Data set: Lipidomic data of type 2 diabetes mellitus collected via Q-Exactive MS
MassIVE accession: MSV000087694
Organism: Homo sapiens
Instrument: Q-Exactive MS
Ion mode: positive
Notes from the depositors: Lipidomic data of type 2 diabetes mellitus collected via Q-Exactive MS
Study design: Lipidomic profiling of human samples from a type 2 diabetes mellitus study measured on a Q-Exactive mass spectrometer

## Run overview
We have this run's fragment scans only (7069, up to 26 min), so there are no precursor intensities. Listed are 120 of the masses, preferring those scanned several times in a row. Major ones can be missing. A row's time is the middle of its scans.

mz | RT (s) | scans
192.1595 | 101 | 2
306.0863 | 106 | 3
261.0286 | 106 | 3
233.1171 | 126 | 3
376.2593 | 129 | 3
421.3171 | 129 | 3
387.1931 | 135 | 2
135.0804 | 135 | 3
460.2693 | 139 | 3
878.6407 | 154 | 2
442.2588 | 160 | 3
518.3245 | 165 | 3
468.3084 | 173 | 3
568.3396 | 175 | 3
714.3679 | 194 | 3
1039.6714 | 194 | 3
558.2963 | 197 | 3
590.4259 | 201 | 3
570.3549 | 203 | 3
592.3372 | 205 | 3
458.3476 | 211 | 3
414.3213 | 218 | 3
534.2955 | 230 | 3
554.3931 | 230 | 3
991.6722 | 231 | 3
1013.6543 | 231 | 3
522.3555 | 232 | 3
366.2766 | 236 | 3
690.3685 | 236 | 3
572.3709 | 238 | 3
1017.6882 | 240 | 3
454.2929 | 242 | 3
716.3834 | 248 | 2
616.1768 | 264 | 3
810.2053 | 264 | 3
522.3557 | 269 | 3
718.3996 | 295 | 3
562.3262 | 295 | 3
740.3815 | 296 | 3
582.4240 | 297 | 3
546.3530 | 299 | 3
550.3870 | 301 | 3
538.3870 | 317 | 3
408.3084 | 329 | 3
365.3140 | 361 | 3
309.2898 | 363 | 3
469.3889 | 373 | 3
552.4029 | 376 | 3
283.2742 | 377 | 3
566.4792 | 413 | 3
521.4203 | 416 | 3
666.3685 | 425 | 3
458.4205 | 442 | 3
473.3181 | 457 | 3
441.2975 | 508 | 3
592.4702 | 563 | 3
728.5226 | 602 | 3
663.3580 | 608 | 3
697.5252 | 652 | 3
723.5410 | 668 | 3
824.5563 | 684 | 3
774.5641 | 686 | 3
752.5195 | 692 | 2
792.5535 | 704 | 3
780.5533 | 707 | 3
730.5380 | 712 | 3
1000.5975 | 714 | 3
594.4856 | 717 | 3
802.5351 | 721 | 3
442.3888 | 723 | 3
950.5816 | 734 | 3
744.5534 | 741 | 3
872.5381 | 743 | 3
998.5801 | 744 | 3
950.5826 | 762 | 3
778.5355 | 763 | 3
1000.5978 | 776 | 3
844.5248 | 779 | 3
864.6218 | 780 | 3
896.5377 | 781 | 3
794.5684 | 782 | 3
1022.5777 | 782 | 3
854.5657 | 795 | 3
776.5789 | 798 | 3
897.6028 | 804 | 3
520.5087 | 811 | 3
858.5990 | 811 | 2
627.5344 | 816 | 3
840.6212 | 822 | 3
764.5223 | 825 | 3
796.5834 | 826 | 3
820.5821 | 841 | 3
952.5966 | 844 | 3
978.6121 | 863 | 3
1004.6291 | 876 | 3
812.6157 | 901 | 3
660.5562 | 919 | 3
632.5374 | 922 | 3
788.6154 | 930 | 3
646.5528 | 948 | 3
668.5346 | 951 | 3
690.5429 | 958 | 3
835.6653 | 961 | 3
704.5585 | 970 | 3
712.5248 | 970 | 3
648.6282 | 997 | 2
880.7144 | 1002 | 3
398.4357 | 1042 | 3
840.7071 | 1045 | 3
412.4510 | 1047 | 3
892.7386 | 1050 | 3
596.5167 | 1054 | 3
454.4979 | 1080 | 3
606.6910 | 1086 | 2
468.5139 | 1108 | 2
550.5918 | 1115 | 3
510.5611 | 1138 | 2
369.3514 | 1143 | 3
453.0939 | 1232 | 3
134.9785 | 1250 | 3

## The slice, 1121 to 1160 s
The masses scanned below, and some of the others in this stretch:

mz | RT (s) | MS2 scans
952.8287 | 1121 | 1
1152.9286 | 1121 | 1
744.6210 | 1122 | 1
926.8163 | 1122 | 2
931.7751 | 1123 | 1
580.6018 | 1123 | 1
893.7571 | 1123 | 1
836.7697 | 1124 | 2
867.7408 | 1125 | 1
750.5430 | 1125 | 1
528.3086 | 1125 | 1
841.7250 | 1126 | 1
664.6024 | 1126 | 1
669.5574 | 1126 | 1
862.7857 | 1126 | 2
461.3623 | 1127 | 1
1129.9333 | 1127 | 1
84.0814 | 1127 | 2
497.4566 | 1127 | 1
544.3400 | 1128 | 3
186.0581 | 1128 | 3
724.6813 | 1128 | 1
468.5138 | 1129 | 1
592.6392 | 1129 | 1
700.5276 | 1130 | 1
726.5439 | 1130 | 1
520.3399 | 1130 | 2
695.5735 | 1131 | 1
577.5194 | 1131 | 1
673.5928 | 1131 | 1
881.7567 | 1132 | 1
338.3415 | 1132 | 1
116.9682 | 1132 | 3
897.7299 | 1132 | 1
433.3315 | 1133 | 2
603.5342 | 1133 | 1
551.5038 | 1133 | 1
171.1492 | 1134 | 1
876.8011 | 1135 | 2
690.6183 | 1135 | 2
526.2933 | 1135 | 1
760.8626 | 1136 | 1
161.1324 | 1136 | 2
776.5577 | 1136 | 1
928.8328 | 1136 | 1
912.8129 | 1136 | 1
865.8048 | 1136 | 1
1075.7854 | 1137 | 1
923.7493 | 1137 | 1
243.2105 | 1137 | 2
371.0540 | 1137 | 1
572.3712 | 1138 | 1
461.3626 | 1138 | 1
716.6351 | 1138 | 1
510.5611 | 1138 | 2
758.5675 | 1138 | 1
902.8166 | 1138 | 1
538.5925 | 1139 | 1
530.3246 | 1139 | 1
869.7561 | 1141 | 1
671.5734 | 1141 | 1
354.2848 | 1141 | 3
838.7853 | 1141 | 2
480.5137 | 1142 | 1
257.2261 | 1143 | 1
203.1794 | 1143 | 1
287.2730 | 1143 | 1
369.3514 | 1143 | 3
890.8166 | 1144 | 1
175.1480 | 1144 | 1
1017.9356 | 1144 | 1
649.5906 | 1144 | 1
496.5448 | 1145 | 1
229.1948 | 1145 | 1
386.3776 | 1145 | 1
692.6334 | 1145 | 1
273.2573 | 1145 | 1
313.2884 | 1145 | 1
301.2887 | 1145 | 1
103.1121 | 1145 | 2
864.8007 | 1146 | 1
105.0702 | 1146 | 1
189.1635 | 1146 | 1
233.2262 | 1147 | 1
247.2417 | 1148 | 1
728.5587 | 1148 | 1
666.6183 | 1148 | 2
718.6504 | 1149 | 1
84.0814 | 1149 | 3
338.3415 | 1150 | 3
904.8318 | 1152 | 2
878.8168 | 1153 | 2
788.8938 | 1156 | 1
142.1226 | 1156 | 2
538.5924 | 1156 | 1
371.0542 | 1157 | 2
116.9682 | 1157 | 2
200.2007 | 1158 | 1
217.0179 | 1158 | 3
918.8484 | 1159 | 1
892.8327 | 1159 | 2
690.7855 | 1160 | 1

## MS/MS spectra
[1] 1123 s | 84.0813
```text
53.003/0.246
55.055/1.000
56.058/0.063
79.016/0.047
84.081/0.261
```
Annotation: Ion formula probably C5H10N+.
Assigned peaks:
84.081 = C5H10N+ (precursor)
55.055 = C4H7+ loss of CH3N

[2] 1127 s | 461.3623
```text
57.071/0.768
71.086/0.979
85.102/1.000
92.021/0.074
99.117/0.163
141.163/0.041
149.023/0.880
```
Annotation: [M+H]+ of C29H48O4; a weak lead is CC(C)CCCCCCCCOC(=O)c1ccccc1C(=O)OCCCCCCCC(C)C or something close to it. Likely class: Benzene and substituted derivatives.
Assigned peaks:
149.023 = C8H5O3+
141.163 = C10H21+
99.117 = C7H15+
85.102 = C6H13+
71.086 = C5H11+
57.071 = C4H9+
Candidates for C29H48O4 [M+H]+, with the chance of each:
CC(C)CCCCCCCCOC(=O)c1ccccc1C(=O)OCCCCCCCC(C)C: 16%
1-O-decyl 2-O-undecyl benzene-1,2-dicarboxylate, CCCCCCCCCCCOC(=O)c1ccccc1C(=O)OCCCCCCCCCC: 8%
CC(C)CCCCCCCCCCOC(=O)c1ccccc1C(=O)OCCCCCC(C)C: 5%
1-O-decyl 2-O-(9-methyldecyl) benzene-1,2-dicarboxylate, CCCCCCCCCCOC(=O)c1ccccc1C(=O)OCCCCCCCCC(C)C: 4%
2-O-(8-methylnonyl) 1-O-undecyl benzene-1,2-dicarboxylate, CCCCCCCCCCCOC(=O)c1ccccc1C(=O)OCCCCCCCC(C)C: 3%
none of these: 64%

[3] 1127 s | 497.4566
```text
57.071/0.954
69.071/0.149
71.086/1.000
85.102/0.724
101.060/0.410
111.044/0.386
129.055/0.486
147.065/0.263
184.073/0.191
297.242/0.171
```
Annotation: Ion formula C31H61O4+; adduct and structure open.
Assigned peaks:
147.065 = C6H11O4+
129.055 = C6H9O3+
111.044 = C6H7O2+
101.060 = C5H9O2+
85.102 = C6H13+
71.086 = C5H11+
69.071 = C5H9+
57.071 = C4H9+

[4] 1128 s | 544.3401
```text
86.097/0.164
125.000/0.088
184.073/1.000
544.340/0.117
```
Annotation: C28H51NO7P+; most likely C28H50NO7P as [M+H]+. No structure assigned. Likely class: Glycerophospholipids.
Assigned peaks:
544.340 = C28H51NO7P+ (precursor)
184.073 = C5H15NO4P+
125.000 = C2H6O4P+
86.097 = C5H12N+

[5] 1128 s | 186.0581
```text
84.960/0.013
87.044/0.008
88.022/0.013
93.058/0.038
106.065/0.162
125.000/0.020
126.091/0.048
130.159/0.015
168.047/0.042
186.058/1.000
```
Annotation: Ion formula probably C8H12NO2S+. The call may need more than this one scan.
Assigned peaks:
186.058 = C8H12NO2S+ (precursor)
168.047 = C8H10NOS+ loss of H2O
126.091 = C7H12NO+ loss of COS
106.065 = C7H8N+ loss of CH4O2S
93.058 = C6H7N+•
88.022 = C3H6NS+ loss of C5H6O2
87.044 = C4H7O2+ loss of C4H5NS

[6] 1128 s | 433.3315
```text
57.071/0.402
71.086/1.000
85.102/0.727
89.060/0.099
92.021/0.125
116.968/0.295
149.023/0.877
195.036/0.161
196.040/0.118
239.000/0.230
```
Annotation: C27H45O4+; most likely C27H44O4 as [M+H]+. No structure assigned. Likely class: Benzene and substituted derivatives.
Assigned peaks:
149.023 = C8H5O3+
85.102 = C6H13+
71.086 = C5H11+
57.071 = C4H9+
Candidates for C27H44O4 [M+H]+, with the chance of each:
CC(C)CCCCCCCOC(=O)c1ccccc1C(=O)OCCCCCCC(C)C: 14%
2-O-decyl 1-O-nonyl benzene-1,2-dicarboxylate, CCCCCCCCCCOC(=O)c1ccccc1C(=O)OCCCCCCCCC: 9%
none of these: 77%

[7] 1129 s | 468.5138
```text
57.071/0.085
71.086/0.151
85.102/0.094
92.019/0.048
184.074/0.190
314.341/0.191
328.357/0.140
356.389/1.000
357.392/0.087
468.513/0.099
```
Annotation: Ion formula C31H66NO+; adduct and structure open.
Assigned peaks:
468.513 = C31H66NO+ (precursor)
356.389 = C23H50NO+ loss of C8H16
328.357 = C21H46NO+ loss of C10H20
85.102 = C6H13+
71.086 = C5H11+
57.071 = C4H9+

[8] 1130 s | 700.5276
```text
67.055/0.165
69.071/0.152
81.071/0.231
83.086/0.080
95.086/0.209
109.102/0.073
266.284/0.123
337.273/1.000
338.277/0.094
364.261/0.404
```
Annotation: Ion formula C39H75NO7P+; adduct and structure open. Likely class: Glycerophospholipids.
Assigned peaks:
364.261 = C18H39NO4P+
109.102 = C8H13+
95.086 = C7H11+
83.086 = C6H11+
81.071 = C6H9+
69.071 = C5H9+
67.055 = C5H7+

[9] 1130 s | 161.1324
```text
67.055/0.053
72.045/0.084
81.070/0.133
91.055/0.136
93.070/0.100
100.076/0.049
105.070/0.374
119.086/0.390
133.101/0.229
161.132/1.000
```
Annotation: Ion formula C12H17+; adduct and structure open. May be an in-source fragment.
Assigned peaks:
161.132 = C12H17+ (precursor)
133.101 = C10H13+ loss of C2H4
119.086 = C9H11+ loss of C3H6
105.070 = C8H9+ loss of C4H8
93.070 = C7H9+ loss of C5H8
91.055 = C7H7+ loss of C5H10
81.070 = C6H9+ loss of C6H8
67.055 = C5H7+ loss of C7H10

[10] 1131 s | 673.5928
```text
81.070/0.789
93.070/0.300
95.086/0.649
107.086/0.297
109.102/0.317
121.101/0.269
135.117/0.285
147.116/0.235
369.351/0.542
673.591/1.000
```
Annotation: Likely the lipid CE 20:4 (C47H76O2, [M+H]+).
Assigned peaks:
673.591 = C47H77O2+ (precursor)
147.116 = C11H15+
135.117 = C10H15+
121.101 = C9H13+
109.102 = C8H13+
107.086 = C8H11+
95.086 = C7H11+
93.070 = C7H9+
81.070 = C6H9+

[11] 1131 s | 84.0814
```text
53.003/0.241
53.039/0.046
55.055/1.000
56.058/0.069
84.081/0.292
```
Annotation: Ion formula probably C5H10N+.
Assigned peaks:
84.081 = C5H10N+ (precursor)
55.055 = C4H7+ loss of CH3N
53.039 = C4H5+ loss of CH5N

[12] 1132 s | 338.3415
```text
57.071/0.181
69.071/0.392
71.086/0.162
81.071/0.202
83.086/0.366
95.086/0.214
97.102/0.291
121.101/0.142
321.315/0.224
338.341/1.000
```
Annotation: [M+H]+ of FA 22:1 amide, C22H43NO; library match, given at the level the spectrum supports.
Assigned peaks:
338.341 = C22H44NO+ (precursor)
321.315 = C22H41O+ loss of NH3
121.101 = C9H13+
97.102 = C7H13+
95.086 = C7H11+
83.086 = C6H11+
81.071 = C6H9+
71.086 = C5H11+
69.071 = C5H9+
57.071 = C4H9+

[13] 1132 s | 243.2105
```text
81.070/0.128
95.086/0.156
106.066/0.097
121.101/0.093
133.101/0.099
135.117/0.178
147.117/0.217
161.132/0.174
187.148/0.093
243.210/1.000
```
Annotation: Ion formula C18H27+; adduct and structure open.
Assigned peaks:
243.210 = C18H27+ (precursor)
161.132 = C12H17+ loss of C6H10
147.117 = C11H15+ loss of C7H12
135.117 = C10H15+ loss of C8H12
133.101 = C10H13+ loss of C8H14
121.101 = C9H13+ loss of C9H14
95.086 = C7H11+ loss of C11H16
81.070 = C6H9+ loss of C12H18

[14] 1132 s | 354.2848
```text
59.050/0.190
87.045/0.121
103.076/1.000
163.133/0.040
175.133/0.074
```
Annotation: C17H40NO6+; most likely C17H36O6 as [M+NH4]+. No structure assigned.
Assigned peaks:
175.133 = C9H19O3+
163.133 = C8H19O3+ loss of C9H21NO3
103.076 = C5H11O2+
87.045 = C4H7O2+
59.050 = C3H7O+
Candidates for C17H36O6 [M+NH4]+, with the chance of each:
CCCCOCCOCCOCOCCOCCOCCCC: 42%
none of these: 58%

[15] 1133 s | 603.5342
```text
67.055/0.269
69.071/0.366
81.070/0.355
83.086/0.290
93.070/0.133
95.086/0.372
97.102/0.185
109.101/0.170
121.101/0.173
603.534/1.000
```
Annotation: C39H71O4+; most likely C39H72O5 as [M+H-H2O]+. No structure assigned. Likely class: Glycerolipids.
Assigned peaks:
603.534 = C39H71O4+ (precursor)
121.101 = C9H13+
109.101 = C8H13+
97.102 = C7H13+
95.086 = C7H11+
93.070 = C7H9+
83.086 = C6H11+
81.070 = C6H9+
69.071 = C5H9+
67.055 = C5H7+

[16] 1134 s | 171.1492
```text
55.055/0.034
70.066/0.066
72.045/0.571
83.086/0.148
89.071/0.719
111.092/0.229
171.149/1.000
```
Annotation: C9H19N2O+; most likely C9H18N2O as [M+H]+. No structure assigned.
Assigned peaks:
171.149 = C9H19N2O+ (precursor)
111.092 = C6H11N2+ loss of C3H8O
89.071 = C3H9N2O+ loss of C6H10
83.086 = C6H11+ loss of C3H8N2O
72.045 = C3H6NO+ loss of C6H13N
70.066 = C4H8N+ loss of C5H11NO
55.055 = C4H7+ loss of C5H12N2O
Candidates for C9H18N2O [M+H]+, with the chance of each:
3-Cyclohexyl-1,1-dimethylurea, CN(C)C(=O)NC1CCCCC1: 28%
none of these: 72%

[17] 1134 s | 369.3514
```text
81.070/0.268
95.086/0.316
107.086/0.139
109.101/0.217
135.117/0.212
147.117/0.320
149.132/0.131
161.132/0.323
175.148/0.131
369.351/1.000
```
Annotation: Ion formula C27H45+; adduct and structure open. Likely class: Steroids and steroid derivatives. May be an in-source fragment.
Assigned peaks:
369.351 = C27H45+ (precursor)
175.148 = C13H19+ loss of C14H26
161.132 = C12H17+
149.132 = C11H17+
147.117 = C11H15+
135.117 = C10H15+
109.101 = C8H13+
107.086 = C8H11+
95.086 = C7H11+
81.070 = C6H9+

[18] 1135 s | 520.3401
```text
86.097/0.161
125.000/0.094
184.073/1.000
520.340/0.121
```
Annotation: [M+H]+ of LPC 18:2, C26H50NO7P (rule-based lipid annotation).
Assigned peaks:
520.340 = C26H51NO7P+ (precursor)
184.073 = C5H15NO4P+
125.000 = C2H6O4P+
86.097 = C5H12N+

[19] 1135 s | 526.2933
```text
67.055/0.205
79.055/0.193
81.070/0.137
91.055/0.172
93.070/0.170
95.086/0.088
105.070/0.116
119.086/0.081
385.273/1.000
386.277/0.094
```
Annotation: Lipid: LPE 22:6 (C27H44NO7P, [M+H]+).
Assigned peaks:
119.086 = C9H11+
105.070 = C8H9+
95.086 = C7H11+
93.070 = C7H9+
91.055 = C7H7+
81.070 = C6H9+
79.055 = C6H7+
67.055 = C5H7+

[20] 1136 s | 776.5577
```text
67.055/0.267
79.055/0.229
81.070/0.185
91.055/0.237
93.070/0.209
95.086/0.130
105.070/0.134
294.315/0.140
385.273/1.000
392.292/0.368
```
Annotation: Ion formula probably C45H79NO7P+. Likely class: Glycerophospholipids.
Assigned peaks:
385.273 = C18H42O6P+
105.070 = C8H9+
95.086 = C7H11+
93.070 = C7H9+
91.055 = C7H7+
81.070 = C6H9+
79.055 = C6H7+
67.055 = C5H7+

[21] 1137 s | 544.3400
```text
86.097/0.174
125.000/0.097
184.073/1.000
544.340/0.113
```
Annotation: Level 3: LPC 20:4 | C28H50NO7P | [M+H]+.
Assigned peaks:
544.340 = C28H51NO7P+ (precursor)
184.073 = C5H15NO4P+
125.000 = C2H6O4P+
86.097 = C5H12N+

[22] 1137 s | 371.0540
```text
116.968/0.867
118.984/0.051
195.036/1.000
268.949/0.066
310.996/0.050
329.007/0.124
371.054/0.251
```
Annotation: Likely metal adduct ion.

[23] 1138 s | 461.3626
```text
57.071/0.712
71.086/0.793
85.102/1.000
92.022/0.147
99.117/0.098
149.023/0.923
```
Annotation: [M+H]+ of C29H48O4; a weak lead is CC(C)CCCCCCCCOC(=O)c1ccccc1C(=O)OCCCCCCCC(C)C or something close to it. Likely class: Benzene and substituted derivatives.
Assigned peaks:
149.023 = C8H5O3+
99.117 = C7H15+
85.102 = C6H13+
71.086 = C5H11+
57.071 = C4H9+
Candidates for C29H48O4 [M+H]+, with the chance of each:
CC(C)CCCCCCCCOC(=O)c1ccccc1C(=O)OCCCCCCCC(C)C: 16%
1-O-decyl 2-O-undecyl benzene-1,2-dicarboxylate, CCCCCCCCCCCOC(=O)c1ccccc1C(=O)OCCCCCCCCCC: 8%
CC(C)CCCCCCCCCCOC(=O)c1ccccc1C(=O)OCCCCCC(C)C: 5%
1-O-decyl 2-O-(9-methyldecyl) benzene-1,2-dicarboxylate, CCCCCCCCCCOC(=O)c1ccccc1C(=O)OCCCCCCCCC(C)C: 4%
2-O-(8-methylnonyl) 1-O-undecyl benzene-1,2-dicarboxylate, CCCCCCCCCCCOC(=O)c1ccccc1C(=O)OCCCCCCCC(C)C: 3%
none of these: 64%

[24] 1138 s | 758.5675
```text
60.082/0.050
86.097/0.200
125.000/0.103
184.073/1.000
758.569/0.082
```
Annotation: Fragments are those of a phosphatidylcholine. Mass fits PC 34:2, C42H80NO8P, as [M+H]+.
Assigned peaks:
758.569 = C42H81NO8P+ (precursor)
184.073 = C5H15NO4P+
125.000 = C2H6O4P+
86.097 = C5H12N+
60.082 = C3H10N+

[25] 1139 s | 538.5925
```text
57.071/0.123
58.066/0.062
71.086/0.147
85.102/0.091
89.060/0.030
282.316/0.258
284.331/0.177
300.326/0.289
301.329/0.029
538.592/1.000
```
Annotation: C36H76NO+; most likely C36H76NO as [M]+. No structure assigned.
Assigned peaks:
538.592 = C36H76NO+ (precursor)
284.331 = C19H42N+
282.316 = C19H40N+
85.102 = C6H13+
71.086 = C5H11+
58.066 = C3H8N+
57.071 = C4H9+
Candidates for C36H76NO [M]+, with the chance of each:
CCCCCCCCCCCCCCCCC[N+](C)(C)CC(O)CCCCCCCCCCCCCCC (in silico): 13%
none of these: 87%

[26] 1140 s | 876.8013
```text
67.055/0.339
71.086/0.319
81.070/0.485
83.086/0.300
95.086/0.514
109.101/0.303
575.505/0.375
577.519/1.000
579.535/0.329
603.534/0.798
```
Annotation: [M+NH4]+ of TG 52:2, C55H102O6 (rule-based lipid annotation).
Assigned peaks:
579.535 = C37H71O4+
575.505 = C37H67O4+
109.101 = C8H13+
95.086 = C7H11+
83.086 = C6H11+
81.070 = C6H9+
71.086 = C5H11+
67.055 = C5H7+

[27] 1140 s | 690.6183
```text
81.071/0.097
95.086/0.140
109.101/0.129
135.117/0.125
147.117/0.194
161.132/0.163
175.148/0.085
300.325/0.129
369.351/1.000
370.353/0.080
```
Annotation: Comes out with scan 10, and together they fit one molecule, C47H76O2, as [M+H]+ there and [M+NH4]+ here. CE 20:4, C47H76O2, [M+NH4]+; cholesteryl ester by its class-specific fragments.
Assigned peaks:
175.148 = C13H19+
161.132 = C12H17+
147.117 = C11H15+
135.117 = C10H15+
109.101 = C8H13+
95.086 = C7H11+
81.071 = C6H9+

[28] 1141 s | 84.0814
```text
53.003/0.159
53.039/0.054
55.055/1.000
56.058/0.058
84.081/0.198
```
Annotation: Ion formula probably C5H10N+.
Assigned peaks:
84.081 = C5H10N+ (precursor)
55.055 = C4H7+ loss of CH3N
53.039 = C4H5+ loss of CH5N

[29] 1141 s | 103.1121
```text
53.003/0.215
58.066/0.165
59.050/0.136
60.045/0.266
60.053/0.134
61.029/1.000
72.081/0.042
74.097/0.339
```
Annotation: Low-mass fragments fit 59.050 C3H7O+, 58.066 C3H8N+. No confident formula. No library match.

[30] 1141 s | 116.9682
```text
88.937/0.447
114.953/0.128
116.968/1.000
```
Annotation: Likely inorganic or metal-containing ion.

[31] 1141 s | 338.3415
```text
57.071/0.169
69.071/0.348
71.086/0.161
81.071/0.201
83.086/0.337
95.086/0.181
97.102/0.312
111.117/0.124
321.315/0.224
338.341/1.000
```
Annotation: [M+H]+ of FA 22:1 amide, C22H43NO; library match, given at the level the spectrum supports. Belongs to fatty acid amide.
Assigned peaks:
338.341 = C22H44NO+ (precursor)
111.117 = C8H15+
97.102 = C7H13+
95.086 = C7H11+
83.086 = C6H11+
81.071 = C6H9+
71.086 = C5H11+
69.071 = C5H9+
57.071 = C4H9+

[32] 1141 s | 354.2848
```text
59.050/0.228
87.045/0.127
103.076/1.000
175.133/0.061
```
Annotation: C17H40NO6+; most likely C17H36O6 as [M+NH4]+. No structure assigned. Likely class: Organooxygen compounds.
Assigned peaks:
175.133 = C9H19O3+
103.076 = C5H11O2+
87.045 = C4H7O2+
59.050 = C3H7O+
Candidates for C17H36O6 [M+NH4]+, with the chance of each:
CCCCOCCOCCOCOCCOCCOCCCC: 42%
none of these: 58%

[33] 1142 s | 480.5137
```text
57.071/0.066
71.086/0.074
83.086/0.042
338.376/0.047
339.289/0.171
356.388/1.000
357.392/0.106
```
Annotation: Ion formula probably C32H66NO+.

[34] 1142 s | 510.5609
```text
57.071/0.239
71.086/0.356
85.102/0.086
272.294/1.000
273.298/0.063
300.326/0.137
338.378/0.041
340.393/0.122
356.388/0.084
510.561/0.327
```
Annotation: Ion formula C34H72NO+; adduct and structure open.

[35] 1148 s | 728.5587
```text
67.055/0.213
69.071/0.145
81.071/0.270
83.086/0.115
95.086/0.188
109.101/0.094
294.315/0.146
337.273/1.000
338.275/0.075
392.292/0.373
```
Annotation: Ion formula C41H79NO7P+; adduct and structure open.
Assigned peaks:
392.292 = C24H40O4+•
109.101 = C8H13+
95.086 = C7H11+
83.086 = C6H11+
81.071 = C6H9+
69.071 = C5H9+
67.055 = C5H7+

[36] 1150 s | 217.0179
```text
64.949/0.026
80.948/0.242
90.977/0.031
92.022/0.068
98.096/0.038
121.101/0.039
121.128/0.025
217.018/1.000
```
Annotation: Likely inorganic or metal-containing ion. This scan alone may not settle the call.

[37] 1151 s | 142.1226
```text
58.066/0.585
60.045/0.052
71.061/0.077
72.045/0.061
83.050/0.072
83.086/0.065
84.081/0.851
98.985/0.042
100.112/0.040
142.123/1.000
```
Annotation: C8H16NO+; most likely C8H15NO as [M+H]+. No structure assigned.
Assigned peaks:
142.123 = C8H16NO+ (precursor)
100.112 = C6H14N+ loss of C2H2O
84.081 = C5H10N+ loss of C3H6O
83.086 = C6H11+ loss of C2H5NO
83.050 = C5H7O+ loss of C3H9N
72.045 = C3H6NO+ loss of C5H10
60.045 = C2H6NO+ loss of C6H10
58.066 = C3H8N+ loss of C5H8O

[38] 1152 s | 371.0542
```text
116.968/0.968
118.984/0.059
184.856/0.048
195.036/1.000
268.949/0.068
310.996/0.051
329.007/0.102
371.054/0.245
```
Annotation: Likely metal adduct ion.

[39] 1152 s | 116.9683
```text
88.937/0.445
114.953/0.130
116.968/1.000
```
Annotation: Likely inorganic or metal-containing ion.

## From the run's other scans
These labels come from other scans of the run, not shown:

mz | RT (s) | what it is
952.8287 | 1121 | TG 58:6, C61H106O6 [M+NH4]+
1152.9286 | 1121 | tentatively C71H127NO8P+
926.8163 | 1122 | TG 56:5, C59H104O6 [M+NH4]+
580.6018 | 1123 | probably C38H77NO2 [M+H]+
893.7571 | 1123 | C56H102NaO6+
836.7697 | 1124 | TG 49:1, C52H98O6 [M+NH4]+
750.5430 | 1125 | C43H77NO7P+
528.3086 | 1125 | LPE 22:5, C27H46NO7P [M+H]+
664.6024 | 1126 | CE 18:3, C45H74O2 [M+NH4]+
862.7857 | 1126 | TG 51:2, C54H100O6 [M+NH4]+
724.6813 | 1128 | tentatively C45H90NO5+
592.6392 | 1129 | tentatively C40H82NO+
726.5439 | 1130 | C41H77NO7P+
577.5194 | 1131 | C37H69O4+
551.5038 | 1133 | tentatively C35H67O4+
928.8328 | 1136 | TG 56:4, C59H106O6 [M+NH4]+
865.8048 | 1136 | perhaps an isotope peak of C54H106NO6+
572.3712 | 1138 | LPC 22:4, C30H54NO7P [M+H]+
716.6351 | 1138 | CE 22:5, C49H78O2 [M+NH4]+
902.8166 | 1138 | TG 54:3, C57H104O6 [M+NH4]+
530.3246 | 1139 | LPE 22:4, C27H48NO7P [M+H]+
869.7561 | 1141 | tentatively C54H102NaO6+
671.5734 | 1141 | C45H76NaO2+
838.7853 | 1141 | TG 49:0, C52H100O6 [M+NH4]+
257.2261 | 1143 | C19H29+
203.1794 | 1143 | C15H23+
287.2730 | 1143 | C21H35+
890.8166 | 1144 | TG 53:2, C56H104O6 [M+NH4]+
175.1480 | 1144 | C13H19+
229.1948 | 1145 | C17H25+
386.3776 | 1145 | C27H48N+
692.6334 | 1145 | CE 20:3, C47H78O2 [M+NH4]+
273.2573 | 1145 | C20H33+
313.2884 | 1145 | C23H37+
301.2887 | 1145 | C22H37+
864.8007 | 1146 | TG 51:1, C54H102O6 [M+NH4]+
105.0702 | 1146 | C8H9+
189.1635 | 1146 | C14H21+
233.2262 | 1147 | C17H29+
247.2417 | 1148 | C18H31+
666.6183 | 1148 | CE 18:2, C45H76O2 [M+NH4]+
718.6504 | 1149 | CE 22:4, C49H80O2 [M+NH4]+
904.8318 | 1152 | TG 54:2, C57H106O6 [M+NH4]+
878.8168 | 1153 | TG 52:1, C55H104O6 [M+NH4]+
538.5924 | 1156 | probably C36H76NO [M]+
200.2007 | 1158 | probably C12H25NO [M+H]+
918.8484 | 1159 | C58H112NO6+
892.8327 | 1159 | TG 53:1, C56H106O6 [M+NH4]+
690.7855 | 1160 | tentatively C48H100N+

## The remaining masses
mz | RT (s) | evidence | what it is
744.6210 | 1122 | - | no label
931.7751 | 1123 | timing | probably [M+Na]+ of the molecule that gives 926.8163 (TG 56:5)
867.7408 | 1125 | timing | probably [M+Na]+ of the molecule that gives 862.7857 (TG 51:2)
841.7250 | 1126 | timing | probably [M+Na]+ of the molecule that gives 836.7697 (TG 49:1)
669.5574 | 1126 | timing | probably [M+Na]+ of the molecule that gives 664.6024 (CE 18:3)
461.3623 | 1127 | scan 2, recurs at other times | tentatively CC(C)CCCCCCCCOC(=O)c1ccccc1C(=O)OCCCCCCCC(C)C or an isomer, C29H48O4 [M+H]+, usually a lab contaminant (perhaps background, or a peak's tail)
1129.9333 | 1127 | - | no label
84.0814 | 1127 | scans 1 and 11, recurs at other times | tentatively C5H10N+ (perhaps background, or a peak's tail)
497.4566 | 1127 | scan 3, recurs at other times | C31H61O4+ (perhaps background, or a peak's tail)
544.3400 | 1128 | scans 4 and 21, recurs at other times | LPC 20:4, C28H50NO7P [M+H]+ (perhaps background, or a peak's tail)
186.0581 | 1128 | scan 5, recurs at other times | tentatively C8H12NO2S+ (perhaps background, or a peak's tail)
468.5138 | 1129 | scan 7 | C31H66NO+
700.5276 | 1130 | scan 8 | C39H75NO7P+
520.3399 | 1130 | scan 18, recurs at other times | LPC 18:2, C26H50NO7P [M+H]+ (perhaps background, or a peak's tail)
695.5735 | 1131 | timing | probably [M+Na]+ of the molecule that gives 673.5928 (likely CE 20:4)
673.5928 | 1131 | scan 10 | likely CE 20:4, C47H76O2 [M+H]+
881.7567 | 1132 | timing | probably [M+Na]+ of the molecule that gives 876.8011 (TG 52:2)
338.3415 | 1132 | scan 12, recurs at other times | putatively FA 22:1 amide, C22H43NO [M+H]+, usually a lab contaminant (perhaps background, or a peak's tail)
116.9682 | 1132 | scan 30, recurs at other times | probably an inorganic or metal-containing ion (perhaps background, or a peak's tail)
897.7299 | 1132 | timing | probably [M+K]+ of the molecule that gives 876.8011 (TG 52:2)
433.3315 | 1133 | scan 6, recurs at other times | probably C27H44O4 [M+H]+ (perhaps background, or a peak's tail)
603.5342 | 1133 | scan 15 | probably C39H72O5 [M+H-H2O]+
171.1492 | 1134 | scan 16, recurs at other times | probably C9H18N2O [M+H]+ (perhaps background, or a peak's tail)
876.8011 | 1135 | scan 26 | TG 52:2, C55H102O6 [M+NH4]+
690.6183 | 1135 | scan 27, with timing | probably [M+NH4]+ of the molecule that gives 673.5928 (likely CE 20:4)
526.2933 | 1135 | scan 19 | LPE 22:6, C27H44NO7P [M+H]+
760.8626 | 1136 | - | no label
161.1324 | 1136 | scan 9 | C12H17+
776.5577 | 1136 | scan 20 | tentatively C45H79NO7P+
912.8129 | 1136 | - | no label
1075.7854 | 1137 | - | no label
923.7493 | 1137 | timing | probably [M+K]+ of the molecule that gives 902.8166 (TG 54:3)
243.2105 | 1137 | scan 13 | C18H27+
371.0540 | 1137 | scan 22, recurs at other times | probably a metal adduct ion (perhaps background, or a peak's tail)
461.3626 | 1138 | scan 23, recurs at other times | tentatively CC(C)CCCCCCCCOC(=O)c1ccccc1C(=O)OCCCCCCCC(C)C or an isomer, C29H48O4 [M+H]+, usually a lab contaminant (perhaps background, or a peak's tail)
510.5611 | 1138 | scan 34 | probably C34H72NO+
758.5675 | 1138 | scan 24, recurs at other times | PC 34:2, C42H80NO8P [M+H]+ (perhaps background, or a peak's tail)
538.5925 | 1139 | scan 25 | probably C36H76NO [M]+
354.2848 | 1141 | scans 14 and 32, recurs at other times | probably C17H36O6 [M+NH4]+ (perhaps background, or a peak's tail)
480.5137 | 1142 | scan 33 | tentatively C32H66NO+
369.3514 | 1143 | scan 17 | C27H45+
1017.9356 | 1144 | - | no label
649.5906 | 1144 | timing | probably [M+H]+ of the molecule that gives 666.6183 (CE 18:2)
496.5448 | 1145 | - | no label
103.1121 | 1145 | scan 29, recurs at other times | no label (perhaps background, or a peak's tail)
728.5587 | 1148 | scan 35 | C41H79NO7P+
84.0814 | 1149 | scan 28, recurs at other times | tentatively C5H10N+ (perhaps background, or a peak's tail)
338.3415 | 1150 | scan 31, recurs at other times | putatively FA 22:1 amide, C22H43NO [M+H]+, usually a lab contaminant (perhaps background, or a peak's tail)
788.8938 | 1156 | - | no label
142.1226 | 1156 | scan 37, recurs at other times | probably C8H15NO [M+H]+ (perhaps background, or a peak's tail)
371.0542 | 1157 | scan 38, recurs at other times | probably a metal adduct ion (perhaps background, or a peak's tail)
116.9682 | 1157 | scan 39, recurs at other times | probably an inorganic or metal-containing ion (perhaps background, or a peak's tail)
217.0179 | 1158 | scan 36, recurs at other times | probably an inorganic or metal-containing ion (perhaps background, or a peak's tail)

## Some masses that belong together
- At 1122 s, 2 masses probably come from one molecule, TG 56:5 (C59H104O6): 926.8163 [M+NH4]+ and 931.7751 [M+Na]+.
- At 1124 s, 2 masses probably come from one molecule, TG 49:1 (C52H98O6): 836.7697 [M+NH4]+ and 841.7250 [M+Na]+.
- At 1126 s, 2 masses probably come from one molecule, CE 18:3 (C45H74O2): 664.6024 [M+NH4]+ and 669.5574 [M+Na]+.
- At 1126 s, 2 masses probably come from one molecule, TG 51:2 (C54H100O6): 862.7857 [M+NH4]+ and 867.7408 [M+Na]+.
- At 1131 s, 3 masses probably come from one molecule, likely CE 20:4 (C47H76O2): 673.5928 [M+H]+, 695.5735 [M+Na]+ and 690.6183 [M+NH4]+.
- At 1135 s, 3 masses probably come from one molecule, TG 52:2 (C55H102O6): 876.8011 [M+NH4]+, 881.7567 [M+Na]+ and 897.7299 [M+K]+.
- At 1138 s, 2 masses probably come from one molecule, TG 54:3 (C57H104O6): 902.8166 [M+NH4]+ and 923.7493 [M+K]+.
- At 1148 s, 2 masses probably come from one molecule, CE 18:2 (C45H76O2): 666.6183 [M+NH4]+ and 649.5906 [M+H]+.